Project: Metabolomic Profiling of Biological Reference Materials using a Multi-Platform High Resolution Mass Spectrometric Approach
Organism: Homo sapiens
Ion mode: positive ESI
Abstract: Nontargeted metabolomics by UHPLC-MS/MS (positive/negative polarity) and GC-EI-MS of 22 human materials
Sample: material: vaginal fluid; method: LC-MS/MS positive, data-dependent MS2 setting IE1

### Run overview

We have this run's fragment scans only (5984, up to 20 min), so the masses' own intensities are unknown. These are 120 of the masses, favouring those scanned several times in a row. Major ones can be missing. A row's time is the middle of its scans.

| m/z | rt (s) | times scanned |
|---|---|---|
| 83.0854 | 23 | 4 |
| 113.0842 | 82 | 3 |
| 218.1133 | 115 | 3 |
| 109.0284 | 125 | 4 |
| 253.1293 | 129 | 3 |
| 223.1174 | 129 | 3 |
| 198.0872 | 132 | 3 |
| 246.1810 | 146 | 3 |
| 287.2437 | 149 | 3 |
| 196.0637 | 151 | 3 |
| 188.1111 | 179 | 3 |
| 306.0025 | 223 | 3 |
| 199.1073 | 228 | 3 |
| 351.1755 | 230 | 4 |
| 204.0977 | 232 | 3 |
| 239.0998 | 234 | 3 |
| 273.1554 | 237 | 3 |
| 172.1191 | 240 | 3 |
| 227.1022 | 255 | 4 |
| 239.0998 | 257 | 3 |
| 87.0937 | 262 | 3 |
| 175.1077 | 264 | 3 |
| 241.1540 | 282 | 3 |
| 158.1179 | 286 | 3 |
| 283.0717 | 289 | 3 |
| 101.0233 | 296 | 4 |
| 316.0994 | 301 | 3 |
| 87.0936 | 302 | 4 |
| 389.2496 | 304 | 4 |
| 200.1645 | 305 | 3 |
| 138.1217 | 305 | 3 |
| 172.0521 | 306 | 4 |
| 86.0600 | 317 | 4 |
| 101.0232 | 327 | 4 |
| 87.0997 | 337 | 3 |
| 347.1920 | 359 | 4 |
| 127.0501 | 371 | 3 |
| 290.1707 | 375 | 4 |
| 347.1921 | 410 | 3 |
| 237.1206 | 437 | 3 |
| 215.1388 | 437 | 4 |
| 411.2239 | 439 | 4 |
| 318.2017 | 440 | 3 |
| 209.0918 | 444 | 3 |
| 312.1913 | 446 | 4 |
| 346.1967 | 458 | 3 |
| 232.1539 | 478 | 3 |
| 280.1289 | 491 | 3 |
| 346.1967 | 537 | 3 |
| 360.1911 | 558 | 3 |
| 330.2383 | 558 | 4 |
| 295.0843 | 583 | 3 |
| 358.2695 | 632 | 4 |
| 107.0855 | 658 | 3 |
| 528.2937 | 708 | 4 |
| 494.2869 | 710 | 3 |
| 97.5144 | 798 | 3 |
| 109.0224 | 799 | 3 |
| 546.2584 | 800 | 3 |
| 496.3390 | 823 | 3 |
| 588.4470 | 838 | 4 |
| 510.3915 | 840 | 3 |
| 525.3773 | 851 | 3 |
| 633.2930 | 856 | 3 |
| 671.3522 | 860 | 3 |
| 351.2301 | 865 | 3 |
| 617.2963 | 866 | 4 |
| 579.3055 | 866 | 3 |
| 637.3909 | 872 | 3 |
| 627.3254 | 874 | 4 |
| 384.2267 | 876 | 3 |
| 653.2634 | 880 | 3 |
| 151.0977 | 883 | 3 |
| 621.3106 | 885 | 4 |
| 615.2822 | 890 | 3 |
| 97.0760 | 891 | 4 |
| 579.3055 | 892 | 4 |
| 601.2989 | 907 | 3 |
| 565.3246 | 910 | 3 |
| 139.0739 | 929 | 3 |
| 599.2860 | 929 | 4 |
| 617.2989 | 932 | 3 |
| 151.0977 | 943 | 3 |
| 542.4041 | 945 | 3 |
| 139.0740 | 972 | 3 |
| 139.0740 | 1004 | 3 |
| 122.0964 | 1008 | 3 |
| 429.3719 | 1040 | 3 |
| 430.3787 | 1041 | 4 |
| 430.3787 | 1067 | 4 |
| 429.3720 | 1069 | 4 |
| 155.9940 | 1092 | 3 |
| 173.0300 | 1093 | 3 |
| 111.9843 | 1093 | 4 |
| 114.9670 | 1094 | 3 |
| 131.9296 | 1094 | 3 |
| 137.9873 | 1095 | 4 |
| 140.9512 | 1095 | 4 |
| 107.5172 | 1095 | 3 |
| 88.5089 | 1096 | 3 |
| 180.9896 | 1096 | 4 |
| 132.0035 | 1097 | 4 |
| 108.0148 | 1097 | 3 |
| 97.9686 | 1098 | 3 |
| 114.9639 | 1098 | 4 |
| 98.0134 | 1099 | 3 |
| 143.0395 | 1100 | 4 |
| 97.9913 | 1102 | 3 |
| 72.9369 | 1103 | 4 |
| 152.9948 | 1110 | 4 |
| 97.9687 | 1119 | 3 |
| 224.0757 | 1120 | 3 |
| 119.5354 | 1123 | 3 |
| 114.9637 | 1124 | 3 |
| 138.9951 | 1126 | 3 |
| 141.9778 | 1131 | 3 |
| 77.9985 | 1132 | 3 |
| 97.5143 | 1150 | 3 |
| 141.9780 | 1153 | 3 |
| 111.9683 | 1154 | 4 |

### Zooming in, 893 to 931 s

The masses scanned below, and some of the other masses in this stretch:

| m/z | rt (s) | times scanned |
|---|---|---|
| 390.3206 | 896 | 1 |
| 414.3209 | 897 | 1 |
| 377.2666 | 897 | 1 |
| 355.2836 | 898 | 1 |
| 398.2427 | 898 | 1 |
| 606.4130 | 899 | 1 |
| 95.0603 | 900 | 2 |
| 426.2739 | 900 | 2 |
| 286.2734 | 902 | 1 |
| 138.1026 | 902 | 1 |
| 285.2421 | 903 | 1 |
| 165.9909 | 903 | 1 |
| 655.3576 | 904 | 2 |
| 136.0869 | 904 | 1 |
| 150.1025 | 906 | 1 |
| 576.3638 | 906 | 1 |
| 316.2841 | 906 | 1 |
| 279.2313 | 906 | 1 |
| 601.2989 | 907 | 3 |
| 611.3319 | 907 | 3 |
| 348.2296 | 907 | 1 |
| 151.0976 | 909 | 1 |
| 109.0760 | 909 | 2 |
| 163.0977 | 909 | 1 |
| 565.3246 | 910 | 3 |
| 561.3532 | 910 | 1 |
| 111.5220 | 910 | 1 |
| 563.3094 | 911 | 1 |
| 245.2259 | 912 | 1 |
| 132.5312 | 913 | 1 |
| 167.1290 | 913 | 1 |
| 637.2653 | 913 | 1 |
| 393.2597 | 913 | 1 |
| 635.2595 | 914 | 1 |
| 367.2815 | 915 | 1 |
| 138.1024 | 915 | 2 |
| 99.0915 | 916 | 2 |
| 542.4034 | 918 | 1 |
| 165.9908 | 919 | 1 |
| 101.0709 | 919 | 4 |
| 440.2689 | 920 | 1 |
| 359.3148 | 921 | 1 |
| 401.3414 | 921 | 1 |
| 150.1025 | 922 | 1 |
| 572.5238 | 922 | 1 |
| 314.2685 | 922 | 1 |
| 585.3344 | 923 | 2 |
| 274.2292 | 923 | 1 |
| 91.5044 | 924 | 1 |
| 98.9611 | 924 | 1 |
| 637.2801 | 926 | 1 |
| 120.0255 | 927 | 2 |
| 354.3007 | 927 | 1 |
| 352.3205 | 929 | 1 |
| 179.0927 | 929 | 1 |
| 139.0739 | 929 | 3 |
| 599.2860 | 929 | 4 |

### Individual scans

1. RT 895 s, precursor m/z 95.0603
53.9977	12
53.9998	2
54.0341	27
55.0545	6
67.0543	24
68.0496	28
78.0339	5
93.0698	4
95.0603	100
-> Ion formula C5H7N2+; adduct and structure open.
Fragment ions:
  95.0603 C5H7N2+ precursor
  78.0339 C5H4N+
  68.0496 C4H6N+
  55.0545 C4H7+
  54.0341 C3H4N+

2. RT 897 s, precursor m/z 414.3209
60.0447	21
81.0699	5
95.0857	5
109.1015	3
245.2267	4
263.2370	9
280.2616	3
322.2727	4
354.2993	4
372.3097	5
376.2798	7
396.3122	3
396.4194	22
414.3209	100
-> Best ion formula, uncertain: C23H44NO5+.
Fragment ions:
  414.3209 C23H44NO5+ precursor
  396.3122 C23H42NO4+
  372.3097 C21H42NO4+
  354.2993 C21H40NO3+
  263.2370 C18H31O+
  109.1015 C8H13+
  95.0857 C7H11+
  81.0699 C6H9+
  60.0447 C2H6NO+

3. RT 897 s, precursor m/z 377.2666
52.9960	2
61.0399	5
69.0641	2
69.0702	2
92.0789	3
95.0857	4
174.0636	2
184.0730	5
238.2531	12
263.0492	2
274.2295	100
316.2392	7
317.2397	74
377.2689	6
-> Ion formula C21H38NaO4+; adduct and structure open. Another ion of the same compound would help confirm this.
Fragment ions:
  377.2689 C21H38NaO4+ precursor
  274.2295 C19H30O+•

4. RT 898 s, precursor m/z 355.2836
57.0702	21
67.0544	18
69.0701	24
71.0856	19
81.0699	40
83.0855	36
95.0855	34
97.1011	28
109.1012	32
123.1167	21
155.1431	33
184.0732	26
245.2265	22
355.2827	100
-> Formula C21H38O4 ([M+H]+), rings plus double bonds: 3. No structure assigned.
Fragment ions:
  355.2827 C21H39O4+ precursor
  245.2265 C18H29+
  155.1431 C10H19O+
  123.1167 C9H15+
  109.1012 C8H13+
  97.1011 C7H13+
  95.0855 C7H11+
  83.0855 C6H11+
  81.0699 C6H9+
  71.0856 C5H11+
  69.0701 C5H9+
  67.0544 C5H7+
  57.0702 C4H9+

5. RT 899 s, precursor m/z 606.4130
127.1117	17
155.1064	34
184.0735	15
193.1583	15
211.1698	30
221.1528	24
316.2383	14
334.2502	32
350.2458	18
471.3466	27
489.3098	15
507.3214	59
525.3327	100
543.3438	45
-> Best ion formula, uncertain: C31H61NO8P+.
Fragment ions:
  543.3438 C29H52O7P+
  525.3327 C29H50O6P+
  507.3214 C29H48O5P+
  471.3466 C30H47O4+
  350.2458 C17H37NO4P+
  334.2502 C17H37NO3P+
  221.1528 C14H21O2+
  211.1698 C13H23O2+
  193.1583 C13H21O+
  184.0735 C5H15NO4P+
  155.1064 C9H15O2+
  127.1117 C8H15O+

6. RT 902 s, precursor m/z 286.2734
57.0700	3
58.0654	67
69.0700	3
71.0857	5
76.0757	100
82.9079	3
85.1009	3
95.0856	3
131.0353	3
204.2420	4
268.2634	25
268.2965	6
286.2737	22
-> Tentatively N-(2-hydroxypropyl)tetradecanamide, CCCCCCCCCCCCCC(=O)NCC(C)O or a related isomer (C17H35NO2, [M+H]+). Likely class: Fatty Acyls.
Fragment ions:
  286.2737 C17H36NO2+ precursor
  268.2634 C17H34NO+
  76.0757 C3H10NO+
  71.0857 C5H11+
  58.0654 C3H8N+

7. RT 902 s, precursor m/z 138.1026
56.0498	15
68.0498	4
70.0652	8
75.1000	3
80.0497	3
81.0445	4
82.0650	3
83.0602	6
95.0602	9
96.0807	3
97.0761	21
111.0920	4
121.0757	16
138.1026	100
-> Ion formula C7H12N3+; adduct and structure open.
Fragment ions:
  138.1026 C7H12N3+ precursor
  121.0757 C7H9N2+
  111.0920 C6H11N2+
  97.0761 C5H9N2+
  96.0807 C6H10N+
  95.0602 C5H7N2+
  83.0602 C4H7N2+
  82.0650 C5H8N+
  81.0445 C4H5N2+
  80.0497 C5H6N+
  70.0652 C4H8N+
  68.0498 C4H6N+
  56.0498 C3H6N+

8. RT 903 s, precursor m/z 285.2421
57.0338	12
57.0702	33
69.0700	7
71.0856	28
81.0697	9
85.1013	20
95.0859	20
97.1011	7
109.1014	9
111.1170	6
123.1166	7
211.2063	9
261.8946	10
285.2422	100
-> Lipid MG 14:0 (C17H34O4, [M+H-H2O]+), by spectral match. Class: monoacylglycerol.
Fragment ions:
  285.2422 C17H33O3+ precursor
  211.2063 C14H27O+
  123.1166 C9H15+
  111.1170 C8H15+
  109.1014 C8H13+
  97.1011 C7H13+
  95.0859 C7H11+
  85.1013 C6H13+
  81.0697 C6H9+
  71.0856 C5H11+
  69.0700 C5H9+
  57.0702 C4H9+
  57.0338 C3H5O+

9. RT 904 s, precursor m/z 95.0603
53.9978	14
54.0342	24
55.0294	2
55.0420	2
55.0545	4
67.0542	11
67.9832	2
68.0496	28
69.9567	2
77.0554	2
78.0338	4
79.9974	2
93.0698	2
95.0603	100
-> Ion formula C5H7N2+; adduct and structure open.
Fragment ions:
  95.0603 C5H7N2+ precursor
  78.0338 C5H4N+
  68.0496 C4H6N+
  55.0545 C4H7+
  55.0294 C2H3N2+
  54.0342 C3H4N+

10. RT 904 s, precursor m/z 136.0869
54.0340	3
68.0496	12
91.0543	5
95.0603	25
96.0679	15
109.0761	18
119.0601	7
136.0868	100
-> Ion formula C7H10N3+; adduct and structure open.
Fragment ions:
  136.0868 C7H10N3+ precursor
  119.0601 C7H7N2+
  109.0761 C6H9N2+
  95.0603 C5H7N2+
  68.0496 C4H6N+
  54.0340 C3H4N+

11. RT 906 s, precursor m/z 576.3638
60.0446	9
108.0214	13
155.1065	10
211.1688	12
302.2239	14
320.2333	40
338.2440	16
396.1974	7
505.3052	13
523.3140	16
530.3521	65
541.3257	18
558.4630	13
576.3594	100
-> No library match. No confident formula. Mass differences fit H2O + NH3 to 541.3257. Small ions: 155.1065 C9H15O2+, 60.0446 C2H6NO+.

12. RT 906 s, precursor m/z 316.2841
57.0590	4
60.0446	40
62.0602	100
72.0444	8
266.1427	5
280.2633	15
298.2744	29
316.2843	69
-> Ion C18H38NO3+, likely [M+H]+ of C18H37NO3; structure open.
Fragment ions:
  316.2843 C18H38NO3+ precursor
  298.2744 C18H36NO2+
  280.2633 C18H34NO+
  72.0444 C3H6NO+
  62.0602 C2H8NO+
  60.0446 C2H6NO+
Structure candidates for C18H37NO3 [M+H]+, most likely first:
  CCCCCCCCCCCCCC(O)CC(=O)NCCO (in silico) 0.17
  not listed 0.83

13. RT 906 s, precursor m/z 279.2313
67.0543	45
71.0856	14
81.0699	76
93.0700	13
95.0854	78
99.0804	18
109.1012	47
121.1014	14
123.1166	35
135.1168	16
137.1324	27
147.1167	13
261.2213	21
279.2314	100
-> Ion formula C18H31O2+; adduct and structure open. Likely class: Fatty Acyls.
Fragment ions:
  279.2314 C18H31O2+ precursor
  261.2213 C18H29O+
  147.1167 C11H15+
  137.1324 C10H17+
  135.1168 C10H15+
  123.1166 C9H15+
  121.1014 C9H13+
  109.1012 C8H13+
  99.0804 C6H11O+
  95.0854 C7H11+
  93.0700 C7H9+
  81.0699 C6H9+
  71.0856 C5H11+
  67.0543 C5H7+

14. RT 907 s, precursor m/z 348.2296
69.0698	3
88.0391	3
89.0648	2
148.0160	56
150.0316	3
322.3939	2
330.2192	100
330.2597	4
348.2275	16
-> Best ion formula, uncertain: C17H35NO4P+.
Fragment ions:
  348.2275 C17H35NO4P+ precursor
  330.2192 C17H33NO3P+
  148.0160 C4H7NO3P+
Structure candidates for C17H34NO4P [M+H]+, most likely first:
  CC(C)CC(N)C(=O)CCC(O)CP(=O)(O)CC1CCCCC1 0.21
  CCC(C)C(N)C(=O)CCC(O)CP(=O)(O)CC1CCCCC1 0.08
  not listed 0.71

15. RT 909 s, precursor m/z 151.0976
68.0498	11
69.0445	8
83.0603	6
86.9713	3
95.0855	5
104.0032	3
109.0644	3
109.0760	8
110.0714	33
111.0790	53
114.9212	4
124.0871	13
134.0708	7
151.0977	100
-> Ion formula C7H11N4+; adduct and structure open.
Fragment ions:
  151.0977 C7H11N4+ precursor
  134.0708 C7H8N3+
  124.0871 C6H10N3+
  110.0714 C5H8N3+
  109.0760 C6H9N2+
  83.0603 C4H7N2+
  69.0445 C3H5N2+
  68.0498 C4H6N+

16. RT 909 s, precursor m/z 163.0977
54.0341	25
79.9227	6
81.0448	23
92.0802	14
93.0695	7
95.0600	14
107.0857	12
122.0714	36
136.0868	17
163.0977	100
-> Ion formula C8H11N4+; adduct and structure open.
Fragment ions:
  163.0977 C8H11N4+ precursor
  136.0868 C7H10N3+
  122.0714 C6H8N3+
  95.0600 C5H7N2+
  81.0448 C4H5N2+
  54.0341 C3H4N+

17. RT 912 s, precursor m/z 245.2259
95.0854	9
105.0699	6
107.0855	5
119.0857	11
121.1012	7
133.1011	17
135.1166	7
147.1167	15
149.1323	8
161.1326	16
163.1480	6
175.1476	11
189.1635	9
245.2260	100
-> Ion formula C18H29+; adduct and structure open.
Fragment ions:
  245.2260 C18H29+ precursor
  189.1635 C14H21+
  175.1476 C13H19+
  163.1480 C12H19+
  161.1326 C12H17+
  149.1323 C11H17+
  147.1167 C11H15+
  135.1166 C10H15+
  133.1011 C10H13+
  121.1012 C9H13+
  119.0857 C9H11+
  107.0855 C8H11+
  105.0699 C8H9+
  95.0854 C7H11+

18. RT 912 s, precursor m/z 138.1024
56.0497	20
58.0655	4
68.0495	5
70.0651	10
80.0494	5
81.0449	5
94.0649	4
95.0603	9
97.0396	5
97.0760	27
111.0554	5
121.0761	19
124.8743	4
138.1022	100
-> Ion formula C7H12N3+; adduct and structure open.
Fragment ions:
  138.1022 C7H12N3+ precursor
  121.0761 C7H9N2+
  97.0760 C5H9N2+
  95.0603 C5H7N2+
  94.0649 C6H8N+
  81.0449 C4H5N2+
  80.0494 C5H6N+
  70.0651 C4H8N+
  68.0495 C4H6N+
  58.0655 C3H8N+
  56.0497 C3H6N+

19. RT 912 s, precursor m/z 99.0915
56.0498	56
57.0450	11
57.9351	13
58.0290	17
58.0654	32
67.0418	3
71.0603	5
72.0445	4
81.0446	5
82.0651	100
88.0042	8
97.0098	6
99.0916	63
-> Ion formula C5H11N2+; adduct and structure open.
Fragment ions:
  99.0916 C5H11N2+ precursor
  82.0651 C5H8N+
  71.0603 C3H7N2+
  58.0654 C3H8N+
  57.0450 C2H5N2+
  56.0498 C3H6N+

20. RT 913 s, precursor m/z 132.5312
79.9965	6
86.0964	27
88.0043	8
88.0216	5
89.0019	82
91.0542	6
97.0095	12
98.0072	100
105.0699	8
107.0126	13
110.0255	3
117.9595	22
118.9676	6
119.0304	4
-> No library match. No confident formula.

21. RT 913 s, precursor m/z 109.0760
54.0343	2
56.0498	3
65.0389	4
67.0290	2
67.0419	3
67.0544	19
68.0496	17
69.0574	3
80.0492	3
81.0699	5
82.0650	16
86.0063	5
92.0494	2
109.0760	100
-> Ion formula C6H9N2+; adduct and structure open.
Fragment ions:
  109.0760 C6H9N2+ precursor
  92.0494 C6H6N+
  82.0650 C5H8N+
  80.0492 C5H6N+
  68.0496 C4H6N+
  67.0544 C5H7+
  67.0290 C3H3N2+
  65.0389 C5H5+
  56.0498 C3H6N+
  54.0343 C3H4N+

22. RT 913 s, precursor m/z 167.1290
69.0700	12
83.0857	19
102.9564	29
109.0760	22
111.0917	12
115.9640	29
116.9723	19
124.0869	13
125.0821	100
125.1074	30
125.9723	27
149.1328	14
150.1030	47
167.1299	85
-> Ion formula C8H15N4+; adduct and structure open.
Fragment ions:
  167.1299 C8H15N4+ precursor
  150.1030 C8H12N3+
  125.1074 C7H13N2+
  125.0821 C5H9N4+
  124.0869 C6H10N3+
  111.0917 C6H11N2+
  109.0760 C6H9N2+
  83.0857 C6H11+
  69.0700 C5H9+

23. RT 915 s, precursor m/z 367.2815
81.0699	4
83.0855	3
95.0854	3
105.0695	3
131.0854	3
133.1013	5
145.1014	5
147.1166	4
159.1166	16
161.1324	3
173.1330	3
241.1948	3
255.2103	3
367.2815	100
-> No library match. Candidate ion formulas, none certain: C20H40NaO4+ 0.11. Small ions: 161.1324 C12H17+, 159.1166 C12H15+, 147.1166 C11H15+, 145.1014 C11H13+, 133.1013 C10H13+, 131.0854 C10H11+, 105.0695 C8H9+, 95.0854 C7H11+, 83.0855 C6H11+, 81.0699 C6H9+.

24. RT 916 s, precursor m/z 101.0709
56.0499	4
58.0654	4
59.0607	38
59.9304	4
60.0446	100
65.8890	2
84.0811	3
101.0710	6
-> Ion formula C4H9N2O+; adduct and structure open.
Fragment ions:
  101.0710 C4H9N2O+ precursor
  60.0446 C2H6NO+
  59.0607 C2H7N2+
  58.0654 C3H8N+

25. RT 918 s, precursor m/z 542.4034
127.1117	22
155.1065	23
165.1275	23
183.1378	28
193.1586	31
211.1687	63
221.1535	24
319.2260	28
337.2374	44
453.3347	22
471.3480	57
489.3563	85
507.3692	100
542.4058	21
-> Ion C30H56NO7+, likely [M+NH4]+ of C30H52O7; structure open. Likely class: Prenol lipids.
Fragment ions:
  542.4058 C30H56NO7+ precursor
  507.3692 C30H51O6+
  489.3563 C30H49O5+
  471.3480 C30H47O4+
  453.3347 C30H45O3+
  337.2374 C20H33O4+
  221.1535 C14H21O2+
  211.1687 C13H23O2+
  193.1586 C13H21O+
  183.1378 C11H19O2+
  165.1275 C11H17O+
  155.1065 C9H15O2+
  127.1117 C8H15O+

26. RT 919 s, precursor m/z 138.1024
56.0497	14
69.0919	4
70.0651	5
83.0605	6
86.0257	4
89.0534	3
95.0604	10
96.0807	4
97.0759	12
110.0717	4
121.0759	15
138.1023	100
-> Ion formula C7H12N3+; adduct and structure open.
Fragment ions:
  138.1023 C7H12N3+ precursor
  121.0759 C7H9N2+
  110.0717 C5H8N3+
  97.0759 C5H9N2+
  96.0807 C6H10N+
  95.0604 C5H7N2+
  83.0605 C4H7N2+
  70.0651 C4H8N+
  56.0497 C3H6N+

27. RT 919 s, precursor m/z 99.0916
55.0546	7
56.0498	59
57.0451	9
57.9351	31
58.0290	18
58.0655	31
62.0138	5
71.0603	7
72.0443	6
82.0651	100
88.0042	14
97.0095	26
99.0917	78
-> Ion formula C5H11N2+; adduct and structure open.
Fragment ions:
  99.0917 C5H11N2+ precursor
  82.0651 C5H8N+
  71.0603 C3H7N2+
  58.0655 C3H8N+
  57.0451 C2H5N2+
  56.0498 C3H6N+
  55.0546 C4H7+

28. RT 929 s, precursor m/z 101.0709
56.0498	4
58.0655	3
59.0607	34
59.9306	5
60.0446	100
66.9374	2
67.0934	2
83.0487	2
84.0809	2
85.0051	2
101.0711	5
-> Ion formula C4H9N2O+; adduct and structure open.
Fragment ions:
  101.0711 C4H9N2O+ precursor
  60.0446 C2H6NO+
  59.0607 C2H7N2+

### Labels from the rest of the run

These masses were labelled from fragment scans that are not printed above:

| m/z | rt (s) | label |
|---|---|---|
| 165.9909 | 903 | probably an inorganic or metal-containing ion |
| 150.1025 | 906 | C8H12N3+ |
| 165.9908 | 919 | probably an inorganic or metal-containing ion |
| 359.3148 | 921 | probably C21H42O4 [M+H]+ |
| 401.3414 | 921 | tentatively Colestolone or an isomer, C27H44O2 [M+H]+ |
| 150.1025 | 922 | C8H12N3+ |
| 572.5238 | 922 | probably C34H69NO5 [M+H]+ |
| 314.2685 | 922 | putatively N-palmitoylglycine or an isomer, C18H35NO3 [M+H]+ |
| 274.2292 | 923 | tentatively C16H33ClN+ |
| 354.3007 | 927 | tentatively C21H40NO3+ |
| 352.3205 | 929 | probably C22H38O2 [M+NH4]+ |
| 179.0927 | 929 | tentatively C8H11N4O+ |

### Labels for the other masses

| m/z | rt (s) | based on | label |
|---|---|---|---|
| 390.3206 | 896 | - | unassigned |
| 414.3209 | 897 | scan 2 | tentatively C23H44NO5+ |
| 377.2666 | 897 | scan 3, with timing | probably [M+Na]+ of the molecule that gives 355.2836 (C21H38O4) |
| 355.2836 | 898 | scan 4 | probably C21H38O4 [M+H]+ |
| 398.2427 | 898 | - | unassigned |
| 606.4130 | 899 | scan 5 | tentatively C31H61NO8P+ |
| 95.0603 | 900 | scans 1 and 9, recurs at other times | C5H7N2+ (perhaps background, or a peak's tail) |
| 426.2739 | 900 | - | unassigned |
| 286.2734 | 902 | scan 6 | tentatively N-(2-hydroxypropyl)tetradecanamide or an isomer, C17H35NO2 [M+H]+, usually a lab contaminant |
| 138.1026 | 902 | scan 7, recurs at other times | C7H12N3+ (perhaps background, or a peak's tail) |
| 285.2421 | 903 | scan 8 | putatively MG 14:0, C17H34O4 [M+H-H2O]+ |
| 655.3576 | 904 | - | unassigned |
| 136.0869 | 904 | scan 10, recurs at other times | C7H10N3+ (perhaps background, or a peak's tail) |
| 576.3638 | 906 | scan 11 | unassigned |
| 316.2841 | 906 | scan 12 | probably C18H37NO3 [M+H]+ |
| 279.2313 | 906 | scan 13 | C18H31O2+ |
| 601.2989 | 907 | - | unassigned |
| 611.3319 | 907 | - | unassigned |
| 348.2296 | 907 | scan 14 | tentatively C17H35NO4P+ |
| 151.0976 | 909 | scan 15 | C7H11N4+ |
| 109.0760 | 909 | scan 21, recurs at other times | C6H9N2+ (perhaps background, or a peak's tail) |
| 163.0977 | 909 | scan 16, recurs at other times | C8H11N4+ (perhaps background, or a peak's tail) |
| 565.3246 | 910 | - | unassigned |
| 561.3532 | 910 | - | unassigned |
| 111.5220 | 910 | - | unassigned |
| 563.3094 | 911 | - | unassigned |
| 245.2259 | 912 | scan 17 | C18H29+ |
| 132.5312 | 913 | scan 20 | unassigned |
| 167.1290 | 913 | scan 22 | C8H15N4+ |
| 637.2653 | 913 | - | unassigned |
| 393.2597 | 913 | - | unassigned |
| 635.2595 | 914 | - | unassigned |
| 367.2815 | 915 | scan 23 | unassigned |
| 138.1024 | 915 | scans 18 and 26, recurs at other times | C7H12N3+ (perhaps background, or a peak's tail) |
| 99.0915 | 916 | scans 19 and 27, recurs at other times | C5H11N2+ (perhaps background, or a peak's tail) |
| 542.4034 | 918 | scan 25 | probably C30H52O7 [M+NH4]+ |
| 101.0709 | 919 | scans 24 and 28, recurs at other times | C4H9N2O+ (perhaps background, or a peak's tail) |
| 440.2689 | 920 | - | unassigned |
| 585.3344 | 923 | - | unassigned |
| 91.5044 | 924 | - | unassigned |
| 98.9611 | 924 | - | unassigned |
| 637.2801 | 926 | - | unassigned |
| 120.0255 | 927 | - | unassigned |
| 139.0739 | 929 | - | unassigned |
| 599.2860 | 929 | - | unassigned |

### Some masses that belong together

- At 898 s, 2 masses probably come from one molecule, C21H38O4: 355.2836 [M+H]+ and 377.2666 [M+Na]+.